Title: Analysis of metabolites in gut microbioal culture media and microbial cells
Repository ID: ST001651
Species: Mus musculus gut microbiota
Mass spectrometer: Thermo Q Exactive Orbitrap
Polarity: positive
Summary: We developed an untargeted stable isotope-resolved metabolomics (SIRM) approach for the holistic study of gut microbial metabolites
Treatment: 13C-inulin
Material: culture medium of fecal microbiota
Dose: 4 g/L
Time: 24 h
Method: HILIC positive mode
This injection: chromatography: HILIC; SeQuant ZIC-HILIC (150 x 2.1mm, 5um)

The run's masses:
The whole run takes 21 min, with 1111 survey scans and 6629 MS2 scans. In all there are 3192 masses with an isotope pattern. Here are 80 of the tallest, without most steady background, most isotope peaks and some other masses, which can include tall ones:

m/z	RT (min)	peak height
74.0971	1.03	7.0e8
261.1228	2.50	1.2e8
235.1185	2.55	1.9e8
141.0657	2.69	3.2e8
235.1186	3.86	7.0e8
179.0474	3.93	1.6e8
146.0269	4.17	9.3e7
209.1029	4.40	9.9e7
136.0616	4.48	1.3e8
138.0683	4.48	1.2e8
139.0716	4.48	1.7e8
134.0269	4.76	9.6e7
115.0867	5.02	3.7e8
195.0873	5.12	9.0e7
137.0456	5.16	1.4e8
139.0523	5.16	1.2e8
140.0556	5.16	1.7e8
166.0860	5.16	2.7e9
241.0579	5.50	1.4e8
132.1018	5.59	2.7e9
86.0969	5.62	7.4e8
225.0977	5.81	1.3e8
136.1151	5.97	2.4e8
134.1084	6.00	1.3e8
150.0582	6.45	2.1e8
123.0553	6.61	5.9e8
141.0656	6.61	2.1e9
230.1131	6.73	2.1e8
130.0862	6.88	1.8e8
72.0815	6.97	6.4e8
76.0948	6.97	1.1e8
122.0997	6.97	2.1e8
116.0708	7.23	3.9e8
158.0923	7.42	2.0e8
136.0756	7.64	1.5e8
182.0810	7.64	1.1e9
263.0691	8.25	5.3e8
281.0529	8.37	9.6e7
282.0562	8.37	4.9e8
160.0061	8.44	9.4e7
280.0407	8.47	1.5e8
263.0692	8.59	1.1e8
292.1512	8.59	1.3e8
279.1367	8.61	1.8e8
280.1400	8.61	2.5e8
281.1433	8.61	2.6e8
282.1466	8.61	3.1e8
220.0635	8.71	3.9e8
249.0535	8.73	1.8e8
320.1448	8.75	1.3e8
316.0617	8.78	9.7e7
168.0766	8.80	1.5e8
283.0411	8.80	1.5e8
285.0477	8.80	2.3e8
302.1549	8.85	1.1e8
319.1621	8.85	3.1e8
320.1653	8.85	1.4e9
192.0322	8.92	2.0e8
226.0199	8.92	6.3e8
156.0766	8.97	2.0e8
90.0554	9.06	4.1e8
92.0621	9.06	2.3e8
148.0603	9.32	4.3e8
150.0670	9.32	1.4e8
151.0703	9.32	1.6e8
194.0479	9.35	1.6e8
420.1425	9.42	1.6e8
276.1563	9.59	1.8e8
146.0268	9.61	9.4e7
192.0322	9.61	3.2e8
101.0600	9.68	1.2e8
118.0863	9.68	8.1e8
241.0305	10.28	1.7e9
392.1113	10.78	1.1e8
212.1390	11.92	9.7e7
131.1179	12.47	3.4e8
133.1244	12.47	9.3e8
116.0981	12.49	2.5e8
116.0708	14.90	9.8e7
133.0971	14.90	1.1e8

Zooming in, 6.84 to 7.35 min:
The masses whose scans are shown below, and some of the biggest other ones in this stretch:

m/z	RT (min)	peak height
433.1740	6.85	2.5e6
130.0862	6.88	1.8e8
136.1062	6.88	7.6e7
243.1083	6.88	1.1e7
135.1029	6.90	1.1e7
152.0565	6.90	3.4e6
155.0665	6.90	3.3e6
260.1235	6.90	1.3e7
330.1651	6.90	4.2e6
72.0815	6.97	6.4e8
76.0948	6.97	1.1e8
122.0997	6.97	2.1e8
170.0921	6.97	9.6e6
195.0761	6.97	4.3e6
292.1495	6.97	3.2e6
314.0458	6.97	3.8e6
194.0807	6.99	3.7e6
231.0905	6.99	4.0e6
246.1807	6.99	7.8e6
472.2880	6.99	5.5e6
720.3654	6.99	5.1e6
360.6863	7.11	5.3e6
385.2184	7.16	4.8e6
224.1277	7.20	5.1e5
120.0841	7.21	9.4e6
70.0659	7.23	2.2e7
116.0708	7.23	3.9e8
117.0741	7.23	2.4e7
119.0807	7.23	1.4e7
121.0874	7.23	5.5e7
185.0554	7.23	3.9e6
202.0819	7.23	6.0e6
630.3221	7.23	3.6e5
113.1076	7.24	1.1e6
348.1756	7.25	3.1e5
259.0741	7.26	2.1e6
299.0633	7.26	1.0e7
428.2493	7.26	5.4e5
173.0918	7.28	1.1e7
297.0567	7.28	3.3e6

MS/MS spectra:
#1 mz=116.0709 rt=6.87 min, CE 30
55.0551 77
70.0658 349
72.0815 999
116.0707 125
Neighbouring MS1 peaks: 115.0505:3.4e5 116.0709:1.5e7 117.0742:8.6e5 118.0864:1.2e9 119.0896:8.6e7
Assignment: C5H10NO2+; most likely C5H9NO2 as [M+H]+. No structure assigned.
Annotated peaks:
- m/z 55.0551 C4H7+ (loss of CH3NO2)
- m/z 70.0658 C4H8N+ (loss of CH2O2)
- m/z 72.0815 C4H10N+ (loss of CO2)
- m/z 116.0707 C5H10NO2+ (precursor)
Ranked candidates for C5H9NO2 [M+H]+:
- Proline, O=C(O)C1CCCN1, p=31%
- 2-imino-3-methylbutanoic acid, CC(C)C(=N)C(=O)O, p=5%
- 2-iminopentanoic acid, CCCC(=N)C(=O)O, p=4%
- not listed, p=60%

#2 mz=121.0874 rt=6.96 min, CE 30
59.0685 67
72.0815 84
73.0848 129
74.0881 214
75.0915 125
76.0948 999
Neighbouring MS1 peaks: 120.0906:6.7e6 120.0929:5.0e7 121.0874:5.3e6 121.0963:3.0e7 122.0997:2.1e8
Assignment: Best ion formula, uncertain: C5H14NS+. What was isolated is the M+1 isotope of that ion. The spectrum may be mixed.

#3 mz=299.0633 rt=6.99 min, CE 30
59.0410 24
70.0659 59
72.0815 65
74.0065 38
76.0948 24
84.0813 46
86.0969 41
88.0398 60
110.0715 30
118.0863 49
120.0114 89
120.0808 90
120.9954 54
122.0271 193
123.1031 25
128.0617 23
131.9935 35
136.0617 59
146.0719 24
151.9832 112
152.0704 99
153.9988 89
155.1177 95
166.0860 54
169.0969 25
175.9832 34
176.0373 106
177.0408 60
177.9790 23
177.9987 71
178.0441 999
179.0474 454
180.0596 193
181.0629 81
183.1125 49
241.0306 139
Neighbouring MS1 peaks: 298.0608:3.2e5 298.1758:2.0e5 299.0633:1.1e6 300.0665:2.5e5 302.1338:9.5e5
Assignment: Low-mass fragments fit 152.0704 C8H10NO2+, 136.0617 C5H6N5+, 120.0808 C8H10N+, 88.0398 C3H6NO2+, 72.0815 C4H10N+.

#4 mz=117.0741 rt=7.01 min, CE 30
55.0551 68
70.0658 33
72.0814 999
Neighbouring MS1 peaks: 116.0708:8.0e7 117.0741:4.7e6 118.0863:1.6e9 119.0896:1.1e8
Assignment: Best ion formula, uncertain: C5H10NO2+. What was isolated is the M+1 isotope of that ion.

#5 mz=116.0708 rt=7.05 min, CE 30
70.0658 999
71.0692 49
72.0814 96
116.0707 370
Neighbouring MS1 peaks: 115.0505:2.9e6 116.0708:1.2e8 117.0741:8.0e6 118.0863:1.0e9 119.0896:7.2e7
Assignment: [M+H]+ of C5H9NO2; probably Proline, O=C(O)C1CCCN1 or a near isomer.
Annotated peaks:
- m/z 70.0658 C4H8N+ (loss of CH2O2)
- m/z 72.0814 C4H10N+ (loss of CO2)
- m/z 116.0707 C5H10NO2+ (precursor)
Ranked candidates for C5H9NO2 [M+H]+:
- Proline, O=C(O)C1CCCN1, p=39%
- not listed, p=61%

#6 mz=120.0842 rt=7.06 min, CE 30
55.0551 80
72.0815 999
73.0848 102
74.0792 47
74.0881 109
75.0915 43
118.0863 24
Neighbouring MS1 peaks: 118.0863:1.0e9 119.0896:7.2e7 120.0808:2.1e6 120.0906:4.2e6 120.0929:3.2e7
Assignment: Mass differences fit CH4S to 72.0815. Low-mass fragments fit 72.0815 C4H10N+. The spectrum may be mixed.

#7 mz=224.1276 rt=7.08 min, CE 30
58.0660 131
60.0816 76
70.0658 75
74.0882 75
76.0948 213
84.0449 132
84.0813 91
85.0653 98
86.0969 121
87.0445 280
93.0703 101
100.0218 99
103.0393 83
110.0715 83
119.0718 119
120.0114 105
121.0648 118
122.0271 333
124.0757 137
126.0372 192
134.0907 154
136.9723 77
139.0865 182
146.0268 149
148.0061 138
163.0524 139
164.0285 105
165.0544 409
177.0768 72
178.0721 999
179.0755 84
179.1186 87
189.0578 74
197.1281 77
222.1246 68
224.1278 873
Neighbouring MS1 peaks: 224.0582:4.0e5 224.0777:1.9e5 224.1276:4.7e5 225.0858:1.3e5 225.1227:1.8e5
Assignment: Best ion formula, uncertain: C12H18NO3+. This spectrum alone may not be enough to confirm it. The spectrum may be mixed.

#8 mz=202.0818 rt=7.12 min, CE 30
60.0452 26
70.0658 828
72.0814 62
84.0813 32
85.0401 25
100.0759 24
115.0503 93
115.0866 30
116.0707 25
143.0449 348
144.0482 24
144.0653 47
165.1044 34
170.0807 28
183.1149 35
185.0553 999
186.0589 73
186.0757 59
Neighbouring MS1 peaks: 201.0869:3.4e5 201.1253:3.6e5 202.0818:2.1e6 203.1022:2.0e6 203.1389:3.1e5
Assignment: Composition C7H12N3O4+; not identified further.
Annotated peaks:
- m/z 70.0658 C4H8N+ (loss of C3H4N2O4)
- m/z 72.0814 C4H10N+ (loss of C3H2N2O4)
- m/z 115.0503 C4H7N2O2+ (loss of C3H5NO2)
- m/z 143.0449 C5H7N2O3+ (loss of C2H5NO)
- m/z 144.0653 C6H10NO3+ (loss of CH2N2O)
- m/z 185.0553 C7H9N2O4+ (loss of NH3)

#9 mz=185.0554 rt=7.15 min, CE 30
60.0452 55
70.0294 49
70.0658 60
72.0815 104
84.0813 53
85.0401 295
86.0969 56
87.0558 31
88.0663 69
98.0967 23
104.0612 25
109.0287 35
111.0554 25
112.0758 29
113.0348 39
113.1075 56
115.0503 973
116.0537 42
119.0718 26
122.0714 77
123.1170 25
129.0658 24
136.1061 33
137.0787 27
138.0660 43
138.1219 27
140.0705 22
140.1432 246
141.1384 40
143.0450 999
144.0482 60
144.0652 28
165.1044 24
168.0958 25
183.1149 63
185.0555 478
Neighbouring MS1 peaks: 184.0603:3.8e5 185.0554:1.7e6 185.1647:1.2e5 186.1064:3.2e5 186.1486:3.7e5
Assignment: Elutes with scan 8, whose fragments include this mass, so it may be a piece formed before the scan. Without that clue: Composition C7H9N2O4+; not identified further.
Annotated peaks:
- m/z 60.0452 C2H6NO+ (loss of C5H3NO3)
- m/z 70.0294 C3H4NO+ (loss of C4H5NO3)
- m/z 70.0658 C4H8N+ (loss of C3HNO4)
- m/z 85.0401 C3H5N2O+ (loss of C4H4O3)
- m/z 115.0503 C4H7N2O2+ (loss of C3H2O2)
- m/z 143.0450 C5H7N2O3+ (loss of C2H2O)
- m/z 185.0555 C7H9N2O4+ (precursor)

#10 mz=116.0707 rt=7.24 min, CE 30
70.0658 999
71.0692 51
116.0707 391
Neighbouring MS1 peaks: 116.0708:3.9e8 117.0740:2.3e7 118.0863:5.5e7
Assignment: Proline, O=C(O)C1CCCN1; C5H9NO2, [M+H]+. No standard was run.
Annotated peaks:
- m/z 70.0658 C4H8N+ pyrrolinium (proline/pyrrolidine immonium)
- m/z 116.0707 C5H10NO2+ (precursor)
Ranked candidates for C5H9NO2 [M+H]+:
- Proline, O=C(O)C1CCCN1, p=92%
- not listed, p=8%

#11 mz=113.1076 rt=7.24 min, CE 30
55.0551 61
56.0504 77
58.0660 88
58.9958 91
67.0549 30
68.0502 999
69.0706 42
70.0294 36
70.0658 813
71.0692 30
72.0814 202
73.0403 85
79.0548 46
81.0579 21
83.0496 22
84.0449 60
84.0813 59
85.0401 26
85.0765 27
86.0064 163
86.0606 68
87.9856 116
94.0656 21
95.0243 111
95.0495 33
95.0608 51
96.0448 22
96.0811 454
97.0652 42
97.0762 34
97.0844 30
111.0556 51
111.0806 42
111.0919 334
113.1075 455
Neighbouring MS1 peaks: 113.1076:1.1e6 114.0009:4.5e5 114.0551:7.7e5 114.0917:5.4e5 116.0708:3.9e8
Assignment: Composition C6H13N2+; not identified further.
Annotated peaks:
- m/z 55.0551 C4H7+ (loss of C2H6N2)
- m/z 56.0504 C3H6N+ (loss of C3H7N)
- m/z 58.0660 C3H8N+ (loss of C3H5N)
- m/z 68.0502 C4H6N+ (loss of C2H7N)
- m/z 69.0706 C5H9+ (loss of CH4N2)
- m/z 70.0658 C4H8N+ (loss of C2H5N)
- m/z 72.0814 C4H10N+ (loss of C2H3N)
- m/z 84.0813 C5H10N+ (loss of CH3N)
- m/z 96.0811 C6H10N+ (loss of NH3)
- m/z 113.1075 C6H13N2+ (precursor)

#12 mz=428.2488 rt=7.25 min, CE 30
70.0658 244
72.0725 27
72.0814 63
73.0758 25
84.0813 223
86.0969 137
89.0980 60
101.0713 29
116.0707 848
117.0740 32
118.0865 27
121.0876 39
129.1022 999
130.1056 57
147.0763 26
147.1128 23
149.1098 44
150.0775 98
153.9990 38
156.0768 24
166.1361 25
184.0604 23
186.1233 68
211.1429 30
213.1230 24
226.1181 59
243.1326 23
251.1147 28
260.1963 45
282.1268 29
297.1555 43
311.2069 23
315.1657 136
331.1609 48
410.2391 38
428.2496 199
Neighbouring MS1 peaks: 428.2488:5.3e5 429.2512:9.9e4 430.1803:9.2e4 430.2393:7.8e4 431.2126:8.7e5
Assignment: Low-mass fragments fit 150.0775 C6H8N5+, 129.1022 C6H13N2O+, 116.0707 C5H10NO2+, 86.0969 C5H12N+, 84.0813 C5H10N+, 72.0814 C4H10N+, 70.0658 C4H8N+. Formula candidates: C19H34N5O6+ 0.22.

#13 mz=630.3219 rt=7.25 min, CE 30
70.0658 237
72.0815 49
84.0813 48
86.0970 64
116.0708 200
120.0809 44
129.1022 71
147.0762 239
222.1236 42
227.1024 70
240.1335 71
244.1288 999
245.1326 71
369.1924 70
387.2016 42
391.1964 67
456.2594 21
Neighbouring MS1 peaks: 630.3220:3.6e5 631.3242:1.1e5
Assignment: C30H44N7O8+; most likely C30H43N7O8 as [M+H]+. No structure assigned. Class: Polypeptides.
Annotated peaks:
- m/z 70.0658 C4H8N+
- m/z 72.0815 C4H10N+
- m/z 84.0813 C5H10N+
- m/z 86.0970 C5H12N+
- m/z 116.0708 C5H10NO2+
- m/z 120.0809 C8H10N+
- m/z 129.1022 C6H13N2O+
- m/z 147.0762 C5H11N2O3+
- m/z 222.1236 C11H16N3O2+
- m/z 227.1024 C10H15N2O4+
- m/z 244.1288 C10H18N3O4+
Ranked candidates for C30H43N7O8 [M+H]+:
- NCCCCC(NC(=O)C1CCC(=O)N1)C(=O)NC(Cc1ccccc1)C(=O)N1CCCC1C(=O)NC(CCC(N)=O)C(=O)O (in silico), p=23%
- not listed, p=77%

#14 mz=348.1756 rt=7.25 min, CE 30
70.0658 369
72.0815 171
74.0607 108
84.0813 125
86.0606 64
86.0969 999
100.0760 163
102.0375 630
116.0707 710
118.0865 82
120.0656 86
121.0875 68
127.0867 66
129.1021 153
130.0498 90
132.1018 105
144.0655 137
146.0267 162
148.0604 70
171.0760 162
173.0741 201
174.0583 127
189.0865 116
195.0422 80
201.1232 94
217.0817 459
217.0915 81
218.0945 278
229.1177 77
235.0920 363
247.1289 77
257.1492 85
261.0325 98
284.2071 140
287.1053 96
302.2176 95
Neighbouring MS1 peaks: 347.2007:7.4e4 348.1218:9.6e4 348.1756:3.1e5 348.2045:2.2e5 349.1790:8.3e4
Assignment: C14H26N3O7+; most likely C14H25N3O7 as [M+H]+. No structure assigned.
Annotated peaks:
- m/z 70.0658 C4H8N+
- m/z 72.0815 C4H10N+
- m/z 74.0607 C3H8NO+
- m/z 84.0813 C5H10N+
- m/z 86.0606 C4H8NO+
- m/z 86.0969 C5H12N+
- m/z 100.0760 C5H10NO+
- m/z 116.0707 C5H10NO2+
- m/z 118.0865 C5H12NO2+
- m/z 120.0656 C4H10NO3+
- m/z 127.0867 C6H11N2O+
- m/z 129.1021 C6H13N2O+
- m/z 130.0498 C5H8NO3+
- m/z 132.1018 C6H14NO2+
- m/z 144.0655 C6H10NO3+
- m/z 148.0604 C5H10NO4+
- m/z 171.0760 C7H11N2O3+ (loss of C7H15NO4)
- m/z 189.0865 C7H13N2O4+ (loss of C7H13NO3)
- m/z 201.1232 C9H17N2O3+ (loss of C5H9NO4)
- m/z 217.0817 C8H13N2O5+ (loss of C6H13NO2)
- m/z 218.0945 C13H14O3+•
- m/z 229.1177 C10H17N2O4+ (loss of C4H9NO3)
- m/z 235.0920 C8H15N2O6+ (loss of C6H11NO)
- m/z 247.1289 C10H19N2O5+ (loss of C4H7NO2)
- m/z 257.1492 C12H21N2O4+ (loss of C2H5NO3)

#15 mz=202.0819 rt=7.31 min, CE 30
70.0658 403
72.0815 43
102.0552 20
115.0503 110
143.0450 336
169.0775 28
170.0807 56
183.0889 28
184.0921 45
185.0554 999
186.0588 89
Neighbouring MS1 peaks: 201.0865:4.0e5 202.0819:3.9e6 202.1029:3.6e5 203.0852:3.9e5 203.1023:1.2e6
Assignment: Composition C7H12N3O4+; not identified further.
Annotated peaks:
- m/z 70.0658 C4H8N+ (loss of C3H4N2O4)
- m/z 72.0815 C4H10N+ (loss of C3H2N2O4)
- m/z 115.0503 C4H7N2O2+ (loss of C3H5NO2)
- m/z 143.0450 C5H7N2O3+ (loss of C2H5NO)
- m/z 185.0554 C7H9N2O4+ (loss of NH3)

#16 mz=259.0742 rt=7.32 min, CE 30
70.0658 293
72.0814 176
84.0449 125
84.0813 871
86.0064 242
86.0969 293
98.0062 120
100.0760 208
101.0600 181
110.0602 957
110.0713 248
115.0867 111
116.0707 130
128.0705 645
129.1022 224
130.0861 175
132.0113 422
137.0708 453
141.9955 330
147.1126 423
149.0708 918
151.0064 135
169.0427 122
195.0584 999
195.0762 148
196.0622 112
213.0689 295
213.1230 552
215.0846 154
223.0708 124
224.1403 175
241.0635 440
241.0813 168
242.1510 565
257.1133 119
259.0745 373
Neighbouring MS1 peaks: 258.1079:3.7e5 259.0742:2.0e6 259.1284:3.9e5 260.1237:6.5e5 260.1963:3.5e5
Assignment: Best ion formula, uncertain: C10H15N2O4S+.
Annotated peaks:
- m/z 70.0658 C4H8N+ (loss of C6H7NO4S)
- m/z 72.0814 C4H10N+ (loss of C6H5NO4S)
- m/z 84.0449 C4H6NO+ (loss of C6H9NO3S)
- m/z 84.0813 C5H10N+ (loss of C5H5NO4S)
- m/z 86.0064 C3H4NS+ (loss of C7H11NO4)
- m/z 86.0969 C5H12N+ (loss of C5H3NO4S)
- m/z 98.0062 C4H4NS+ (loss of C6H11NO4)
- m/z 100.0760 C5H10NO+ (loss of C5H5NO3S)
- m/z 101.0600 C5H9O2+ (loss of C5H6N2O2S)
- m/z 110.0602 C6H8NO+ (loss of C4H7NO3S)
- m/z 115.0867 C5H11N2O+ (loss of C5H4O3S)
- m/z 116.0707 C5H10NO2+ (loss of C5H5NO2S)
- m/z 128.0705 C6H10NO2+ (loss of C4H5NO2S)
- m/z 129.1022 C6H13N2O+ (loss of C4H2O3S)
- m/z 130.0861 C6H12NO2+ (loss of C4H3NO2S)
- m/z 132.0113 C4H6NO2S+ (loss of C6H9NO2)
- m/z 137.0708 C7H9N2O+ (loss of C3H6O3S)
- m/z 141.9955 C5H4NO2S+ (loss of C5H11NO2)
- m/z 149.0708 C8H9N2O+ (loss of C2H6O3S)
- m/z 151.0064 C4H7O4S+ (loss of C6H8N2)
- m/z 169.0427 C7H9N2OS+ (loss of C3H6O3)
- m/z 195.0584 C9H11N2OS+ (loss of CH2O2 + H2O)
- m/z 195.0762 C9H11N2O3+ (loss of CH4OS)
- m/z 213.0689 C9H13N2O2S+ (loss of CH2O2)
- m/z 215.0846 C9H15N2O2S+ (loss of CO2)
- m/z 223.0708 C10H11N2O4+
- m/z 241.0635 C10H13N2O3S+ (loss of H2O)
- m/z 259.0745 C10H15N2O4S+ (precursor)

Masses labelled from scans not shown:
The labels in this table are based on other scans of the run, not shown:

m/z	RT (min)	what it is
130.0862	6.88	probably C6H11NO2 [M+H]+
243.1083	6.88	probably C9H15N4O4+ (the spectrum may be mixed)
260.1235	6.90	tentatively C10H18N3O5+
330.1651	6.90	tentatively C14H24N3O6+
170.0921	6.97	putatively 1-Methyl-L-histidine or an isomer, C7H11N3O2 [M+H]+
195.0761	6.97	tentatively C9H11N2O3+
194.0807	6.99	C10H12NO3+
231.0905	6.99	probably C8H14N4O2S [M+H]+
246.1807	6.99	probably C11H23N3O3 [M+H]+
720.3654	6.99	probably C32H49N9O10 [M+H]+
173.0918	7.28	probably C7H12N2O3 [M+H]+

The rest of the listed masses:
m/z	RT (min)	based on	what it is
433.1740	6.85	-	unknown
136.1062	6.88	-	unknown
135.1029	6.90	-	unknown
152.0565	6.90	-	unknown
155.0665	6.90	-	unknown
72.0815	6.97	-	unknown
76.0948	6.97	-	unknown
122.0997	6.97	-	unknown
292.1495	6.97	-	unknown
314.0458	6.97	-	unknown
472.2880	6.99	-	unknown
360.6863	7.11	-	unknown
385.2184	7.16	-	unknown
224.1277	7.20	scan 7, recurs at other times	tentatively C12H18NO3+ (the spectrum may be mixed) (perhaps background, or a peak's tail)
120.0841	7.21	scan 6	unknown
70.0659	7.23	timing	probably an in-source fragment of the molecule that gives 116.0708 (likely Proline or an isomer)
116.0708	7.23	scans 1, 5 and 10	likely Proline or an isomer, C5H9NO2 [M+H]+
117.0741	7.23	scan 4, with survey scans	probably an isotope peak of 116.0708
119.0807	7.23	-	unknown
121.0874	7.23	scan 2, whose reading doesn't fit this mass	unknown
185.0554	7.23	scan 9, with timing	C7H9N2O4+, probably an in-source fragment of the molecule that gives 202.0819 (C7H12N3O4+)
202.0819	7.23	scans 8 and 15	C7H12N3O4+
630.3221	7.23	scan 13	probably C30H43N7O8 [M+H]+
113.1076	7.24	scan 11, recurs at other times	C6H13N2+ (perhaps background, or a peak's tail)
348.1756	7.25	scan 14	probably C14H25N3O7 [M+H]+
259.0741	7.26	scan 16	tentatively C10H15N2O4S+
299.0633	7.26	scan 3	unknown
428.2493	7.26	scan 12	unknown
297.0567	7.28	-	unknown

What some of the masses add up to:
- At 7.23 min, 2 masses probably come from one molecule, likely Proline or an isomer (C5H9NO2): 116.0708 [M+H]+ and 70.0659 fragment.